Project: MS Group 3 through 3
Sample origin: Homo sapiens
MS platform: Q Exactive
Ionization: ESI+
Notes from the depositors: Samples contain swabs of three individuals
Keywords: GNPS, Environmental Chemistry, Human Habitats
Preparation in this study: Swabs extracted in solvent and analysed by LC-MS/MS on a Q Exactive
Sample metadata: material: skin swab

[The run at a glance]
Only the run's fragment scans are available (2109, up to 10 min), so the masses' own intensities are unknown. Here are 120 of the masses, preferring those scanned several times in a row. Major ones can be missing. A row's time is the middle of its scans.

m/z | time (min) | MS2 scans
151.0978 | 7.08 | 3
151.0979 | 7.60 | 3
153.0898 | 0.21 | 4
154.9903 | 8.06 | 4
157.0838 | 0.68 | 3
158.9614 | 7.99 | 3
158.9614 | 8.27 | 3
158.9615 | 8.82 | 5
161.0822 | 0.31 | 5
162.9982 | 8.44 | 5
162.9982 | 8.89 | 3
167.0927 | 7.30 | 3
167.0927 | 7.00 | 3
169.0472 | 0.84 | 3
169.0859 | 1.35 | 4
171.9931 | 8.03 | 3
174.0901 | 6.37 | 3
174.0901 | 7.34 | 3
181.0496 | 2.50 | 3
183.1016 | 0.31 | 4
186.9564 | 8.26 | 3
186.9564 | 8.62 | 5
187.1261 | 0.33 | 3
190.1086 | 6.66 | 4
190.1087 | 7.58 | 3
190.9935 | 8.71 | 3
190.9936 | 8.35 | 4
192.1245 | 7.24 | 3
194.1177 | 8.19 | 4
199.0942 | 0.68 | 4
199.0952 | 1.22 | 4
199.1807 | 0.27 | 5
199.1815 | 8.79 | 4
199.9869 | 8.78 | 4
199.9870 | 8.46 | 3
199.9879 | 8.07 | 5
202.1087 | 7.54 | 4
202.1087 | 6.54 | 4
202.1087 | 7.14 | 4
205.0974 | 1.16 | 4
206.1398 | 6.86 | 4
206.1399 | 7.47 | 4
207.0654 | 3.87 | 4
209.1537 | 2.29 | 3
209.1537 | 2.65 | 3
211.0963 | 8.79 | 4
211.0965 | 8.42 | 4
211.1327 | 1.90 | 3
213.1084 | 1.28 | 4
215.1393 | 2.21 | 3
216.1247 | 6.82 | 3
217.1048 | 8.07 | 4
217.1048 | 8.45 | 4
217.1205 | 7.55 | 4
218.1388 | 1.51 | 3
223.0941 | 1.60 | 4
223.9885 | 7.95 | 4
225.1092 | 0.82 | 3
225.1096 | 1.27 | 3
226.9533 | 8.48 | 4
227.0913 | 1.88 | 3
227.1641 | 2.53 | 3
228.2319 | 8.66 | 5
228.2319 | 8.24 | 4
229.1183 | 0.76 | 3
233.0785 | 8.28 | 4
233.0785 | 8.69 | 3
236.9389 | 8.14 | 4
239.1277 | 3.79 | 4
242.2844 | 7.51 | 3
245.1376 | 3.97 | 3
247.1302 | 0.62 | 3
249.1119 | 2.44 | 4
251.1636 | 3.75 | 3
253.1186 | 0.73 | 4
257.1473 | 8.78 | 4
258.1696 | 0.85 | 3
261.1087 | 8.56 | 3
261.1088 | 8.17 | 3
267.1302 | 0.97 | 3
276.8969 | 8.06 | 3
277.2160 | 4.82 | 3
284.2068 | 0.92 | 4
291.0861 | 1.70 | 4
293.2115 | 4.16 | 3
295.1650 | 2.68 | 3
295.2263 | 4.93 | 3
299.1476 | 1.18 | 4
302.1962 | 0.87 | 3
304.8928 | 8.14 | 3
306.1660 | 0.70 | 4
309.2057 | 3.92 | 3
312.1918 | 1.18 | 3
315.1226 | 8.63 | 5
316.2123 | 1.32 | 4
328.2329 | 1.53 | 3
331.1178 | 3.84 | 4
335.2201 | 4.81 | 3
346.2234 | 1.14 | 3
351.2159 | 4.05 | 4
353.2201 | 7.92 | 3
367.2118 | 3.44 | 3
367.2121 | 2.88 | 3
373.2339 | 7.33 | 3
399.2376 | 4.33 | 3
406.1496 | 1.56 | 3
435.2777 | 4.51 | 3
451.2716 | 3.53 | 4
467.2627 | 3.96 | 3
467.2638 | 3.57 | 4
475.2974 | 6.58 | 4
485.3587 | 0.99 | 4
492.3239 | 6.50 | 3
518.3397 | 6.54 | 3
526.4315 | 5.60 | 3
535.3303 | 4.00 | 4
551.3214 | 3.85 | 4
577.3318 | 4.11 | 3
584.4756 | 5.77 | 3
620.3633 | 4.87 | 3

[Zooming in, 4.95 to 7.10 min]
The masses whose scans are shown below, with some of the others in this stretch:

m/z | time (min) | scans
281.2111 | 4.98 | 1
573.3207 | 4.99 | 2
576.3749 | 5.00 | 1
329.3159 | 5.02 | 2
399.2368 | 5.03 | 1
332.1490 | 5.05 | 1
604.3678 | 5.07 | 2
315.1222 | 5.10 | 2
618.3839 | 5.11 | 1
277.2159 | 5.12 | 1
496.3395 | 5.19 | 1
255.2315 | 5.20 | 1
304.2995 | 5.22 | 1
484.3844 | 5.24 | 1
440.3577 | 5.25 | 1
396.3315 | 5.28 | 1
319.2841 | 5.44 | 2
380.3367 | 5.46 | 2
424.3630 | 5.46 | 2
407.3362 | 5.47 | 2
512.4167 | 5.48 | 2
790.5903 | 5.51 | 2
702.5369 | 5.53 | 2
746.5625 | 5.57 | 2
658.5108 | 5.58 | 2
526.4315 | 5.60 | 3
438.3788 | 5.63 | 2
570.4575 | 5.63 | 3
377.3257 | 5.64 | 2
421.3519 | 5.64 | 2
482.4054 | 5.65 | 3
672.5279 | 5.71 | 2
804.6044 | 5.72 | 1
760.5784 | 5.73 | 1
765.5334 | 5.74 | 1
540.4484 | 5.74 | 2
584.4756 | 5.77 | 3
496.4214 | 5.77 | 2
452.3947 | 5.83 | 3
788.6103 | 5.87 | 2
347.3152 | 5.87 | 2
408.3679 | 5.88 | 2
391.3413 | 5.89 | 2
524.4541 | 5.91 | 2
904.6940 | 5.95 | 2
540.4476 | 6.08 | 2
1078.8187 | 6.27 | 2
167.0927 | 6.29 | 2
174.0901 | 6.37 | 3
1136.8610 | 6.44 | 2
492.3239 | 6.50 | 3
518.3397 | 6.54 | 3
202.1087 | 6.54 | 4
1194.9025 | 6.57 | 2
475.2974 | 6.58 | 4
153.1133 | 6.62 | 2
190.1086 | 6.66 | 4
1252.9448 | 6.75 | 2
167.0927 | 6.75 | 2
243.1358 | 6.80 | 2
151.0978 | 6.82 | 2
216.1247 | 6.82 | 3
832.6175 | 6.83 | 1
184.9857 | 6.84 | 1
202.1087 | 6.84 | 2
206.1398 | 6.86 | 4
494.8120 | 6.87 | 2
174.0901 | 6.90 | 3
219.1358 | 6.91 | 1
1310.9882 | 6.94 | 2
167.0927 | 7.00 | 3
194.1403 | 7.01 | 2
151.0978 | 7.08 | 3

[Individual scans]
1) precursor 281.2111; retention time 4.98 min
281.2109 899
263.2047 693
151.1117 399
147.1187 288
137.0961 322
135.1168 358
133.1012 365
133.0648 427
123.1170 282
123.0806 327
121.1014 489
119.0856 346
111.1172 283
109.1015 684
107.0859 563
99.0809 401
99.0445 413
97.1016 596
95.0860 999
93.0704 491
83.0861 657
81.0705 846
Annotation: Ion C17H29O3+, likely [M+H]+ of C17H28O3; structure open.
Fragment ions:
81.0705 = C6H9+
83.0861 = C6H11+ (loss of C11H18O3)
93.0704 = C7H9+ (loss of C10H20O3)
95.0860 = C7H11+ (loss of C10H18O3)
97.1016 = C7H13+ (loss of C10H16O3)
99.0445 = C5H7O2+ (loss of C12H22O)
99.0809 = C6H11O+ (loss of C11H18O2)
107.0859 = C8H11+ (loss of C9H18O3)
109.1015 = C8H13+ (loss of C9H16O3)
111.1172 = C8H15+ (loss of C9H14O3)
119.0856 = C9H11+ (loss of C8H18O3)
121.1014 = C9H13+ (loss of C8H16O3)
123.1170 = C9H15+ (loss of C8H14O3)
133.0648 = C9H9O+
133.1012 = C10H13+ (loss of C7H16O3)
135.1168 = C10H15+ (loss of C7H14O3)
137.0961 = C9H13O+ (loss of C8H16O2)
151.1117 = C10H15O+ (loss of C7H14O2)
281.2109 = precursor

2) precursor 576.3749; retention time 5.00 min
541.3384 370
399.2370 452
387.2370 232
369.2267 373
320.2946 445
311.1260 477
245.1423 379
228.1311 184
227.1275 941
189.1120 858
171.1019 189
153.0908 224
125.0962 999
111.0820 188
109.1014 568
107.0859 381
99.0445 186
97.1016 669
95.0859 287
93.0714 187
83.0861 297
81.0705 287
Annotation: The ion is C29H54NO10+.
Fragment ions:
81.0705 = C6H9+
83.0861 = C6H11+
95.0859 = C7H11+
97.1016 = C7H13+
99.0445 = C5H7O2+
107.0859 = C8H11+
109.1014 = C8H13+
153.0908 = C9H13O2+
171.1019 = C9H15O3+
189.1120 = C9H17O4+
227.1275 = C12H19O4+
245.1423 = C15H19NO2+•
320.2946 = C21H38NO+
369.2267 = C20H33O6+
387.2370 = C20H35O7+ (loss of C9H19NO3)
399.2370 = C21H35O7+ (loss of C8H19NO3)
541.3384 = C29H49O9+ (loss of H2O + NH3)

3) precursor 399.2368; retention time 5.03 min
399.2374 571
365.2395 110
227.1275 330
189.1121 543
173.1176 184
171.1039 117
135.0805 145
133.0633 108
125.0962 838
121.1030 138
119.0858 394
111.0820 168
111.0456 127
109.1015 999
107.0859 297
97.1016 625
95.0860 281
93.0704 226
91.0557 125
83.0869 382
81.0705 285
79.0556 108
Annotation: The ion is C21H35O7+. May be an in-source fragment.
Fragment ions:
81.0705 = C6H9+
93.0704 = C7H9+
95.0860 = C7H11+
97.1016 = C7H13+
107.0859 = C8H11+
109.1015 = C8H13+
119.0858 = C9H11+
135.0805 = C9H11O+
173.1176 = C9H17O3+
189.1121 = C9H17O4+
227.1275 = C12H19O4+ (loss of C9H16O3)
399.2374 = precursor

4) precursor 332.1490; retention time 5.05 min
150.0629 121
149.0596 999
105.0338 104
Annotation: [M+NH4]+ of C18H18O5: Diethylene glycol dibenzoate, O=C(OCCOCCOC(=O)c1ccccc1)c1ccccc1. Likely class: Benzene and substituted derivatives.
Fragment ions:
105.0338 = C7H5O+ benzoyl
149.0596 = C9H9O2+ (piece *CCOC(=O)c1ccccc1)
Candidates for C18H18O5 [M+NH4]+, with the chance of each:
Diethylene glycol dibenzoate, O=C(OCCOCCOC(=O)c1ccccc1)c1ccccc1: 97%
not listed: 3%

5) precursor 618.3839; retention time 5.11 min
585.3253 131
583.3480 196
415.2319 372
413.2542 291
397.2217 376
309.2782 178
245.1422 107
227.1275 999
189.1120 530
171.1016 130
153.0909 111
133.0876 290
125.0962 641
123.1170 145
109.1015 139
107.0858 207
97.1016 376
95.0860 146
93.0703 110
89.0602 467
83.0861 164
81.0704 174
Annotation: Ion C31H56NO11+, likely [M+NH4]+ of C31H52O11; structure open.
Fragment ions:
81.0704 = C6H9+
83.0861 = C6H11+
89.0602 = C4H9O2+
93.0703 = C7H9+
95.0860 = C7H11+
97.1016 = C7H13+
107.0858 = C8H11+
109.1015 = C8H13+
123.1170 = C9H15+
153.0909 = C9H13O2+
171.1016 = C9H15O3+
189.1120 = C9H17O4+
227.1275 = C12H19O4+
245.1422 = C15H19NO2+•
309.2782 = C20H37O2+
397.2217 = C21H33O7+
413.2542 = C22H37O7+
415.2319 = C21H35O8+
583.3480 = C31H51O10+ (loss of H2O + NH3)

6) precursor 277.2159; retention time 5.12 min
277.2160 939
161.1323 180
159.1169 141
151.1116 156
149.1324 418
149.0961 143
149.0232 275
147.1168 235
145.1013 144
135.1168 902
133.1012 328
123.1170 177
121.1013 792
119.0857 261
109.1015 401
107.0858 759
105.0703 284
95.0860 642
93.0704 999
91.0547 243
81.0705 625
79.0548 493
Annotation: The ion is C18H29O2+.
Fragment ions:
79.0548 = C6H7+ (loss of C12H22O2)
81.0705 = C6H9+ (loss of C12H20O2)
91.0547 = C7H7+ (loss of C11H22O2)
93.0704 = C7H9+ (loss of C11H20O2)
95.0860 = C7H11+ (loss of C11H18O2)
105.0703 = C8H9+ (loss of C10H20O2)
107.0858 = C8H11+ (loss of C10H18O2)
109.1015 = C8H13+ (loss of C10H16O2)
119.0857 = C9H11+ (loss of C9H18O2)
121.1013 = C9H13+ (loss of C9H16O2)
123.1170 = C9H15+ (loss of C9H14O2)
133.1012 = C10H13+ (loss of C8H16O2)
135.1168 = C10H15+ (loss of C8H14O2)
145.1013 = C11H13+ (loss of C7H16O2)
147.1168 = C11H15+ (loss of C7H14O2)
149.0961 = C10H13O+ (loss of C8H16O)
149.1324 = C11H17+ (loss of C7H12O2)
151.1116 = C10H15O+ (loss of C8H14O)
159.1169 = C12H15+ (loss of C6H14O2)
161.1323 = C12H17+ (loss of C6H12O2)
277.2160 = precursor

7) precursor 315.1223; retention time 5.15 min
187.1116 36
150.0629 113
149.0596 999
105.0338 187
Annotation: Comes out with scan 4, and together they fit one molecule, C18H18O5, as [M+NH4]+ there and [M+H]+ here. Likely Diethylene glycol dibenzoate, O=C(OCCOCCOC(=O)c1ccccc1)c1ccccc1 or a close isomer (C18H18O5, [M+H]+).
Fragment ions:
105.0338 = C7H5O+
149.0596 = C9H9O2+ (loss of C9H10O3)
Candidates for C18H18O5 [M+H]+, with the chance of each:
Diethylene glycol dibenzoate, O=C(OCCOCCOC(=O)c1ccccc1)c1ccccc1: 42%
not listed: 58%

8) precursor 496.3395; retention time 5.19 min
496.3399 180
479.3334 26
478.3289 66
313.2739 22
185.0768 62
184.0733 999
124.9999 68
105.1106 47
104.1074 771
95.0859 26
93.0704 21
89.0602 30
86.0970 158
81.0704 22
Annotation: Level 3: LPC 16:0 | C24H50NO7P | [M+H]+.
Fragment ions:
86.0970 = C5H12N+
104.1074 = C5H14NO+
124.9999 = C2H6O4P+
184.0733 = C5H15NO4P+
478.3289 = C24H49NO6P+ (loss of H2O)
496.3399 = precursor

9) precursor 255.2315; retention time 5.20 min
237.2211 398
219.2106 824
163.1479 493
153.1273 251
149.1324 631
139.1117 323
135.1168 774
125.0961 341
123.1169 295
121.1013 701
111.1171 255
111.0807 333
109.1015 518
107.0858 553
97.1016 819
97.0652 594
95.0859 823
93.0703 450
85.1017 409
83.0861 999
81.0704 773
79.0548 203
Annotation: The ion is C16H31O2+. Likely class: Fatty Acyls.
Fragment ions:
79.0548 = C6H7+
81.0704 = C6H9+ (loss of C10H22O2)
83.0861 = C6H11+ (loss of C10H20O2)
85.1017 = C6H13+ (loss of C10H18O2)
93.0703 = C7H9+
95.0859 = C7H11+ (loss of C9H20O2)
97.0652 = C6H9O+ (loss of C10H22O)
97.1016 = C7H13+ (loss of C9H18O2)
107.0858 = C8H11+
109.1015 = C8H13+ (loss of C8H18O2)
111.0807 = C7H11O+ (loss of C9H20O)
111.1171 = C8H15+ (loss of C8H16O2)
121.1013 = C9H13+
123.1169 = C9H15+ (loss of C7H16O2)
135.1168 = C10H15+
139.1117 = C9H15O+ (loss of C7H16O)
153.1273 = C10H17O+ (loss of C6H14O)
219.2106 = C16H27+ (loss of 2 H2O)
237.2211 = C16H29O+ (loss of H2O)

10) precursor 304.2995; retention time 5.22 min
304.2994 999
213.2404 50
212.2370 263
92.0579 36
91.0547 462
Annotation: [M]+ of C21H38N: Benzododecinium, CCCCCCCCCCCC[N+](C)(C)Cc1ccccc1, or an isomer much like it. Likely class: Benzene and substituted derivatives.
Fragment ions:
91.0547 = C7H7+
212.2370 = C14H30N+ (loss of C7H8)
304.2994 = precursor

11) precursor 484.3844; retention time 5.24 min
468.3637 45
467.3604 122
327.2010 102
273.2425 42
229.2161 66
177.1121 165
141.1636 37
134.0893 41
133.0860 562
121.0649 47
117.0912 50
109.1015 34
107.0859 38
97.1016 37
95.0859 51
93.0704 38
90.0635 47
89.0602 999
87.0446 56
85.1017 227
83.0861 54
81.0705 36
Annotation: Ion C24H54NO8+, likely [M+NH4]+ of C24H50O8; structure open. Likely class: Organooxygen compounds.
Fragment ions:
83.0861 = C6H11+
85.1017 = C6H13+
87.0446 = C4H7O2+
89.0602 = C4H9O2+
95.0859 = C7H11+
117.0912 = C6H13O2+
121.0649 = C8H9O+
133.0860 = C6H13O3+
177.1121 = C8H17O4+
229.2161 = C14H29O2+
327.2010 = C14H31O8+ (loss of C10H23N)
467.3604 = C24H51O8+ (loss of NH3)
Candidates for C24H50O8 [M+NH4]+, with the chance of each:
CCCCCCCCCCOCCOCCOCCOCCOCCOCCOCCO: 50%
not listed: 50%

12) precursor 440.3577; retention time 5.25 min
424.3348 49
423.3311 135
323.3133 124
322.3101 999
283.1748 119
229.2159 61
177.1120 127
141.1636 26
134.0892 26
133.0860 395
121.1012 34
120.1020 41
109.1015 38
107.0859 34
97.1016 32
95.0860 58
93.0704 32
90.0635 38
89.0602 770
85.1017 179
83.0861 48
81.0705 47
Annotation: The ion is C22H50NO7+. Likely class: Organooxygen compounds.
Fragment ions:
81.0705 = C6H9+
83.0861 = C6H11+
85.1017 = C6H13+
89.0602 = C4H9O2+
95.0860 = C7H11+
133.0860 = C6H13O3+
177.1120 = C8H17O4+
229.2159 = C14H29O2+
283.1748 = C12H27O7+ (loss of C10H23N)
322.3101 = C21H40NO+
423.3311 = C22H47O7+ (loss of NH3)

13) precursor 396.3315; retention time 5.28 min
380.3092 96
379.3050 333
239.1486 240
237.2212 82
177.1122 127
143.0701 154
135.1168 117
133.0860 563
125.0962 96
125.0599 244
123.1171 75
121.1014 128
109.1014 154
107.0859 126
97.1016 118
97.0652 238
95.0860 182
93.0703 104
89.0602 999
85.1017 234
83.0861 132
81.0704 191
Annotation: Ion C20H46NO6+, likely [M+NH4]+ of C20H42O6; structure open. Likely class: Organooxygen compounds.
Fragment ions:
81.0704 = C6H9+
83.0861 = C6H11+
85.1017 = C6H13+
89.0602 = C4H9O2+
93.0703 = C7H9+
95.0860 = C7H11+
97.0652 = C6H9O+
97.1016 = C7H13+
107.0859 = C8H11+
109.1014 = C8H13+
121.1014 = C9H13+
123.1171 = C9H15+
125.0599 = C7H9O2+
133.0860 = C6H13O3+
135.1168 = C10H15+
143.0701 = C7H11O3+
177.1122 = C8H17O4+
239.1486 = C10H23O6+ (loss of C10H23N)
379.3050 = C20H43O6+ (loss of NH3)
Candidates for C20H42O6 [M+NH4]+, with the chance of each:
2-[2-[2-[2-(2-decoxyethoxy)ethoxy]ethoxy]ethoxy]ethanol, CCCCCCCCCCOCCOCCOCCOCCOCCO: 26%
not listed: 74%

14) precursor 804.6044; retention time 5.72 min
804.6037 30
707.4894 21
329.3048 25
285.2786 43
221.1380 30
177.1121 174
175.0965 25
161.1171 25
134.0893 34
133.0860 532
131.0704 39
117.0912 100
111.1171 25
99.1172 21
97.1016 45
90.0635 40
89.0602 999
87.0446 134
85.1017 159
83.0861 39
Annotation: Ion C40H86NO14+, likely [M+NH4]+ of C40H82O14; structure open. Likely class: Organooxygen compounds.
Fragment ions:
85.1017 = C6H13+
87.0446 = C4H7O2+
89.0602 = C4H9O2+
97.1016 = C7H13+
117.0912 = C6H13O2+
133.0860 = C6H13O3+
177.1121 = C8H17O4+
285.2786 = C18H37O2+
804.6037 = precursor
Candidates for C40H82O14 [M+NH4]+, with the chance of each:
CCCCCCCCCCCCCCOCCOCCOCCOCCOCCOCCOCCOCCOCCOCCOCCOCCOCCO: 49%
not listed: 51%

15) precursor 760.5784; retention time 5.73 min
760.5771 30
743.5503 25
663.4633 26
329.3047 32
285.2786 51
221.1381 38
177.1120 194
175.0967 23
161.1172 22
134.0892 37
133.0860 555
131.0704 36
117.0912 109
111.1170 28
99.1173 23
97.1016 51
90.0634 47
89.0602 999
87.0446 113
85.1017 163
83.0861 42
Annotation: Ion C38H82NO13+, likely [M+NH4]+ of C38H78O13; structure open. Likely class: Organooxygen compounds.
Fragment ions:
83.0861 = C6H11+
85.1017 = C6H13+
87.0446 = C4H7O2+
89.0602 = C4H9O2+
97.1016 = C7H13+
117.0912 = C6H13O2+
133.0860 = C6H13O3+
177.1120 = C8H17O4+
285.2786 = C18H37O2+
760.5771 = precursor

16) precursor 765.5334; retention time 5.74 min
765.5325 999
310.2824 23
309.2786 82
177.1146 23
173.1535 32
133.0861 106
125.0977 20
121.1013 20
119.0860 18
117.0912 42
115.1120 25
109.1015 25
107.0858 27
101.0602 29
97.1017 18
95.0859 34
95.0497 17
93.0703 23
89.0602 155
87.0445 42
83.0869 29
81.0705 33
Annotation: Appears at about the same time as scan 15, and together they fit one molecule, C38H78O13, as [M+NH4]+ there and [M+Na]+ here. That would make the ion C38H78NaO13+.
Fragment ions:
81.0705 = C6H9+
87.0445 = C4H7O2+
89.0602 = C4H9O2+
93.0703 = C7H9+
95.0497 = C6H7O+
95.0859 = C7H11+
97.1017 = C7H13+
101.0602 = C5H9O2+
107.0858 = C8H11+
109.1015 = C8H13+
115.1120 = C7H15O+
117.0912 = C6H13O2+
119.0860 = C9H11+
121.1013 = C9H13+
133.0861 = C6H13O3+
173.1535 = C10H21O2+
309.2786 = C20H37O2+
765.5325 = precursor

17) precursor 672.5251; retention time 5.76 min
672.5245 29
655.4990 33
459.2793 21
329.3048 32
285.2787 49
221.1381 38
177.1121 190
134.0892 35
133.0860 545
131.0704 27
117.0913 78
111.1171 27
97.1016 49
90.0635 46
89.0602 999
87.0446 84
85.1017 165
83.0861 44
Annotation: Ion C34H74NO11+, likely [M+NH4]+ of C34H70O11; structure open. Likely class: Organooxygen compounds.
Fragment ions:
83.0861 = C6H11+
85.1017 = C6H13+
87.0446 = C4H7O2+
89.0602 = C4H9O2+
97.1016 = C7H13+
117.0913 = C6H13O2+
133.0860 = C6H13O3+
177.1121 = C8H17O4+
285.2787 = C18H37O2+
672.5245 = precursor
Candidates for C34H70O11 [M+NH4]+, with the chance of each:
CCCCCCCCCCCCCCOCCOCCOCCOCCOCCOCCOCCOCCOCCOCCO: 50%
not listed: 50%

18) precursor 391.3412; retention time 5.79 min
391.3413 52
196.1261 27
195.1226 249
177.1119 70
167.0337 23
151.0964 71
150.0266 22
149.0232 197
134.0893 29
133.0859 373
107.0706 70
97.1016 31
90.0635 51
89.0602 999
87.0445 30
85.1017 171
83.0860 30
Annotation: The ion is C22H47O5+. Likely class: Organooxygen compounds.
Fragment ions:
85.1017 = C6H13+
107.0706 = C4H11O3+
151.0964 = C6H15O4+
195.1226 = C8H19O5+ (loss of C14H28)
391.3413 = precursor

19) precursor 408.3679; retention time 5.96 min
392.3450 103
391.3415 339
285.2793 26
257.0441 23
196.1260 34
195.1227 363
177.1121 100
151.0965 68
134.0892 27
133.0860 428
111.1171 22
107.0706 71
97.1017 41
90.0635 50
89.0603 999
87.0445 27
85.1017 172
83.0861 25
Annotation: [M+NH4]+ of C22H46O5; a weak lead is 2-[2-[2-(2-tetradecoxyethoxy)ethoxy]ethoxy]ethanol, CCCCCCCCCCCCCCOCCOCCOCCOCCO or something close to it. Likely class: Organooxygen compounds.
Fragment ions:
85.1017 = C6H13+
97.1017 = C7H13+
107.0706 = C4H11O3+
151.0965 = C6H15O4+
195.1227 = C8H19O5+
391.3415 = C22H47O5+ (loss of NH3)

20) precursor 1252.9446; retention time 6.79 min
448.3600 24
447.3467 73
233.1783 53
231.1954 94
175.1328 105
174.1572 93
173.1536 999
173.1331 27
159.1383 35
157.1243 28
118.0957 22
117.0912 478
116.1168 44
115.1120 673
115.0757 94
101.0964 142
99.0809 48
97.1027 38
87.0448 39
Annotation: Fragments with one fitting formula: 117.0912 C6H13O2+, 115.1120 C7H15O+, 115.0757 C6H11O2+, 101.0964 C6H13O+. Formula: undetermined. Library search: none.

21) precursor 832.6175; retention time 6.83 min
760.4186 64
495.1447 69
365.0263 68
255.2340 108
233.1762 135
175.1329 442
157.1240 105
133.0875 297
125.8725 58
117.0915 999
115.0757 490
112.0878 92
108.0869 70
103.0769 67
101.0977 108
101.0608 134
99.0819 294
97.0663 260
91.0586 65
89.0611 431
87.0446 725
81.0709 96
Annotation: Fragments with one fitting formula: 117.0915 C6H13O2+, 115.0757 C6H11O2+, 87.0446 C4H7O2+. Formula: undetermined. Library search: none.

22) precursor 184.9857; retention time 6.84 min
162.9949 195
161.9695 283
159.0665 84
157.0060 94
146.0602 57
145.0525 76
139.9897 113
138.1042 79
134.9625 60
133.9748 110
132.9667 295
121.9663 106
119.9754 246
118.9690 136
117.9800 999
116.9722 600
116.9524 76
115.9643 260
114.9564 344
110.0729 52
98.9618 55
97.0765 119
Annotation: Likely inorganic or metal-containing ion.

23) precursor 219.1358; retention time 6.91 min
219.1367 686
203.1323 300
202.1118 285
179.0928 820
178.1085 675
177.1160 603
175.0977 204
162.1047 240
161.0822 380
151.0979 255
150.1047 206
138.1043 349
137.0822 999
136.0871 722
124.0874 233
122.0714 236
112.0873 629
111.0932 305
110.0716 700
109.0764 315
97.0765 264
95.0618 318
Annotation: The ion is C10H15N6+.

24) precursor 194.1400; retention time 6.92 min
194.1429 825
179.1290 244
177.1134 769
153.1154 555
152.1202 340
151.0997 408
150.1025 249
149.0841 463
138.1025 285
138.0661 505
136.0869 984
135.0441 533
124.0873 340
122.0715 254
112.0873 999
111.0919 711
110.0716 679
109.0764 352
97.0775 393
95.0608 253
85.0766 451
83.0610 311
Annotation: Neutral losses: NH3 to 177.1134. Tentative formulas, best first: C9H16N5+, score 0.81. If right, neutral C9H15N5, [M+H]+. Assuming C9H16N5+: assigned ions: 150.1025 C8H12N3+, 138.1025 C7H12N3+, 136.0869 C7H10N3+, 124.0873 C6H10N3+, 122.0715 C6H8N3+, 112.0873 C5H10N3+, 111.0919 C6H11N2+, 110.0716 C5H8N3+, 109.0764 C6H9N2+, 95.0608 C5H7N2+, 85.0766 C4H9N2+, 83.0610 C4H7N2+. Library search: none.

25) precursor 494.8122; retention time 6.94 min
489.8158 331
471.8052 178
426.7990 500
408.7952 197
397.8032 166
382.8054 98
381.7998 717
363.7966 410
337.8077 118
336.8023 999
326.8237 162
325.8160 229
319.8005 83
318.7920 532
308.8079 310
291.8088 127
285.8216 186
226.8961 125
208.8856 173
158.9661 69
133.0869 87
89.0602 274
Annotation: Likely inorganic or metal-containing ion.

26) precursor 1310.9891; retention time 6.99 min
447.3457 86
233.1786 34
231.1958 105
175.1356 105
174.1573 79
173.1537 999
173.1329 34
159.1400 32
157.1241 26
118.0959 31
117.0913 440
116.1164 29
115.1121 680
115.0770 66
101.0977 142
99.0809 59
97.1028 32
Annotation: Fragments with one fitting formula: 117.0913 C6H13O2+, 115.1121 C7H15O+, 99.0809 C6H11O+. Formula: undetermined. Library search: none.

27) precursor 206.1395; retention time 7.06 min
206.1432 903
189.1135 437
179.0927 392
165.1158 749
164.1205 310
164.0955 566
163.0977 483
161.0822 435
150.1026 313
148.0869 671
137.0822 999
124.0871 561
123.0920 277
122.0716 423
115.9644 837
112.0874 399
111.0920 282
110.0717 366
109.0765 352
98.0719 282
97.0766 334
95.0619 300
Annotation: Neutral losses: NH3 to 189.1135, C2H7N to 161.0822. Fragments with one fitting formula: 150.1026 C8H12N3+, 148.0869 C8H10N3+, 137.0822 C6H9N4+, 124.0871 C6H10N3+, 111.0920 C6H11N2+, 109.0765 C6H9N2+, 97.0766 C5H9N2+. Formula: undetermined. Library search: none.

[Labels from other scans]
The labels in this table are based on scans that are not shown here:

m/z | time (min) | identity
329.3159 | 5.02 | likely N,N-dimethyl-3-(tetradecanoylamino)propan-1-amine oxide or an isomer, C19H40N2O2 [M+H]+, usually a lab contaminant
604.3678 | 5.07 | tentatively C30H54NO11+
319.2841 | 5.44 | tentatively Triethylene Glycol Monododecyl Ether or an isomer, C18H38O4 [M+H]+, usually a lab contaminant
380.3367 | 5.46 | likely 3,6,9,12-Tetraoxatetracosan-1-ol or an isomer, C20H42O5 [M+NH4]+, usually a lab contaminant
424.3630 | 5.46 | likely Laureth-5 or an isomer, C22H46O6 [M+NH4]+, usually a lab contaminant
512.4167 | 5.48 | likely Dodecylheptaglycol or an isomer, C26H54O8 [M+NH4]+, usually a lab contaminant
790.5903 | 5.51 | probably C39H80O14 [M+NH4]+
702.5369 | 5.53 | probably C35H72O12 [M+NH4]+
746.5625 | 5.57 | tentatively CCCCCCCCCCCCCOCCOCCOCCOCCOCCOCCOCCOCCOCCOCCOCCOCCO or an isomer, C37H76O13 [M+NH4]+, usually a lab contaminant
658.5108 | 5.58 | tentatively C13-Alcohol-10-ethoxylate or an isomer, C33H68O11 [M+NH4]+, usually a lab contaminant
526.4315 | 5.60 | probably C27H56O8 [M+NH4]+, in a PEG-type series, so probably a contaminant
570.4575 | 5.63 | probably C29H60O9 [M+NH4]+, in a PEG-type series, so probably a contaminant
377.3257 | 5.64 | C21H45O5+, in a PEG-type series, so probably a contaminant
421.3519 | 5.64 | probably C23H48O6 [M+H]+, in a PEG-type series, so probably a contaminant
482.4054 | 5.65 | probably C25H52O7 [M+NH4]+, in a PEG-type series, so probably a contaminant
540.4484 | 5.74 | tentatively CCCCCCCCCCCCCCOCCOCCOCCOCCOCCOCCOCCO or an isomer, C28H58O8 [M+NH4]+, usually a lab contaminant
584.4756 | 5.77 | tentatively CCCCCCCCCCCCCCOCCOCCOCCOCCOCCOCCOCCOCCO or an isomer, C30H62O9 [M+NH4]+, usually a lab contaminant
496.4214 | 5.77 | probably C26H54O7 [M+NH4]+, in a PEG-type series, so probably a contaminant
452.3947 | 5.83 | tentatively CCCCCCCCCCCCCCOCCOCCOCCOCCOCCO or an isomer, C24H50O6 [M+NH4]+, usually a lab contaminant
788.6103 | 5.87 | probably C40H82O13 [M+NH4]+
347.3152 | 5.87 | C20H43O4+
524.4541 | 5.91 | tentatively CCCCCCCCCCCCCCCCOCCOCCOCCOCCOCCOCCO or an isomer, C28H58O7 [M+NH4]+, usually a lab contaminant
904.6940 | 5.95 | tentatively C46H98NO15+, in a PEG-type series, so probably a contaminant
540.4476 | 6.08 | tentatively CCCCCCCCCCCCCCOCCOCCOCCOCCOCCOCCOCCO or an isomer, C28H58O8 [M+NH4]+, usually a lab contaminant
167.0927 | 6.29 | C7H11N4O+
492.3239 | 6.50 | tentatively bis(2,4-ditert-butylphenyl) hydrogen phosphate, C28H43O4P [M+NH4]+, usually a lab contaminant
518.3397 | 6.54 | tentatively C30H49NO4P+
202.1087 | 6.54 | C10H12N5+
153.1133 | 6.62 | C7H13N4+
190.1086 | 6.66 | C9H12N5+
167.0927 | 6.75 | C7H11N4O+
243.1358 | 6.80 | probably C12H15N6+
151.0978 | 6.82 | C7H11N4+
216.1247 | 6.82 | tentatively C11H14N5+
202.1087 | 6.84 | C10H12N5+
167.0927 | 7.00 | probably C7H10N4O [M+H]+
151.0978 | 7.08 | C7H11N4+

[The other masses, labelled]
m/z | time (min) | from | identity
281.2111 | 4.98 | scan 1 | probably C17H28O3 [M+H]+
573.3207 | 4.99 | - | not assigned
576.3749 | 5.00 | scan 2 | C29H54NO10+
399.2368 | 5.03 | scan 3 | C21H35O7+
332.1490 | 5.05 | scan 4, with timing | probably [M+NH4]+ of the molecule that gives 315.1222 (likely Diethylene glycol dibenzoate or an isomer), usually a lab contaminant
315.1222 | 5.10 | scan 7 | likely Diethylene glycol dibenzoate or an isomer, C18H18O5 [M+H]+, usually a lab contaminant
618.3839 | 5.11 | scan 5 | probably C31H52O11 [M+NH4]+
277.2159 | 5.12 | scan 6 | C18H29O2+
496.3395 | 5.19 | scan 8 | LPC 16:0, C24H50NO7P [M+H]+
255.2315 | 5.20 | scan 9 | C16H31O2+
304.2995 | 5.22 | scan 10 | Benzododecinium or an isomer, C21H38N [M]+, usually a lab contaminant
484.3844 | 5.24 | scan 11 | probably C24H50O8 [M+NH4]+
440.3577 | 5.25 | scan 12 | C22H50NO7+
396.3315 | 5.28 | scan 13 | probably C20H42O6 [M+NH4]+
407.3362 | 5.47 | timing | probably [M+H]+ of the molecule that gives 424.3630 (likely Laureth-5 or an isomer), usually a lab contaminant
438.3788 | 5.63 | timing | probably [M+NH4]+ of the molecule that gives 421.3519 (C23H48O6), in a PEG-type series, so probably a contaminant
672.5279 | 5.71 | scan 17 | probably C34H70O11 [M+NH4]+
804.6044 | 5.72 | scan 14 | probably C40H82O14 [M+NH4]+
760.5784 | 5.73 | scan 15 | probably C38H78O13 [M+NH4]+
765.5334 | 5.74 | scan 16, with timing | probably [M+Na]+ of the molecule that gives 760.5784 (C38H78O13)
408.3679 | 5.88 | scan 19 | tentatively 2-[2-[2-(2-tetradecoxyethoxy)ethoxy]ethoxy]ethanol or an isomer, C22H46O5 [M+NH4]+, usually a lab contaminant
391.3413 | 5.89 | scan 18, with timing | probably [M+H]+ of the molecule that gives 408.3679 (C22H46O5), usually a lab contaminant
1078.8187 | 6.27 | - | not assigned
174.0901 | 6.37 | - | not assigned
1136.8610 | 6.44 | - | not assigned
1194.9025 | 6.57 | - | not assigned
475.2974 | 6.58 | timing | probably [M+H]+ of the molecule that gives 492.3239 (C28H43O4P), usually a lab contaminant
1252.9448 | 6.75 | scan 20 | not assigned
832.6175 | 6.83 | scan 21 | not assigned
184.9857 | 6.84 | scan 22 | probably an inorganic or metal-containing ion
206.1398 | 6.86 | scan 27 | not assigned
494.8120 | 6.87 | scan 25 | probably an inorganic or metal-containing ion
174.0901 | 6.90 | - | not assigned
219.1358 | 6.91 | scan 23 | probably C10H15N6+
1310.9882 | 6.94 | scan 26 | not assigned
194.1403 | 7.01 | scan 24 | not assigned

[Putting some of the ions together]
- At 5.10 min, 2 masses probably come from one molecule, likely Diethylene glycol dibenzoate or an isomer (C18H18O5), usually a lab contaminant: 315.1222 [M+H]+ and 332.1490 [M+NH4]+.
- At 5.46 min, 2 masses probably come from one molecule, likely Laureth-5 or an isomer (C22H46O6), usually a lab contaminant: 424.3630 [M+NH4]+ and 407.3362 [M+H]+.
- At 5.64 min, 2 masses probably come from one molecule, C23H48O6, in a PEG-type series, so probably a contaminant: 421.3519 [M+H]+ and 438.3788 [M+NH4]+.
- At 5.73 min, 2 masses probably come from one molecule, C38H78O13: 760.5784 [M+NH4]+ and 765.5334 [M+Na]+.
- At 5.88 min, 2 masses probably come from one molecule, tentatively 2-[2-[2-(2-tetradecoxyethoxy)ethoxy]ethoxy]ethanol or an isomer (C22H46O5), usually a lab contaminant: 408.3679 [M+NH4]+ and 391.3413 [M+H]+.
- At 6.50 min, 2 masses probably come from one molecule, tentatively bis(2,4-ditert-butylphenyl) hydrogen phosphate (C28H43O4P), usually a lab contaminant: 492.3239 [M+NH4]+ and 475.2974 [M+H]+.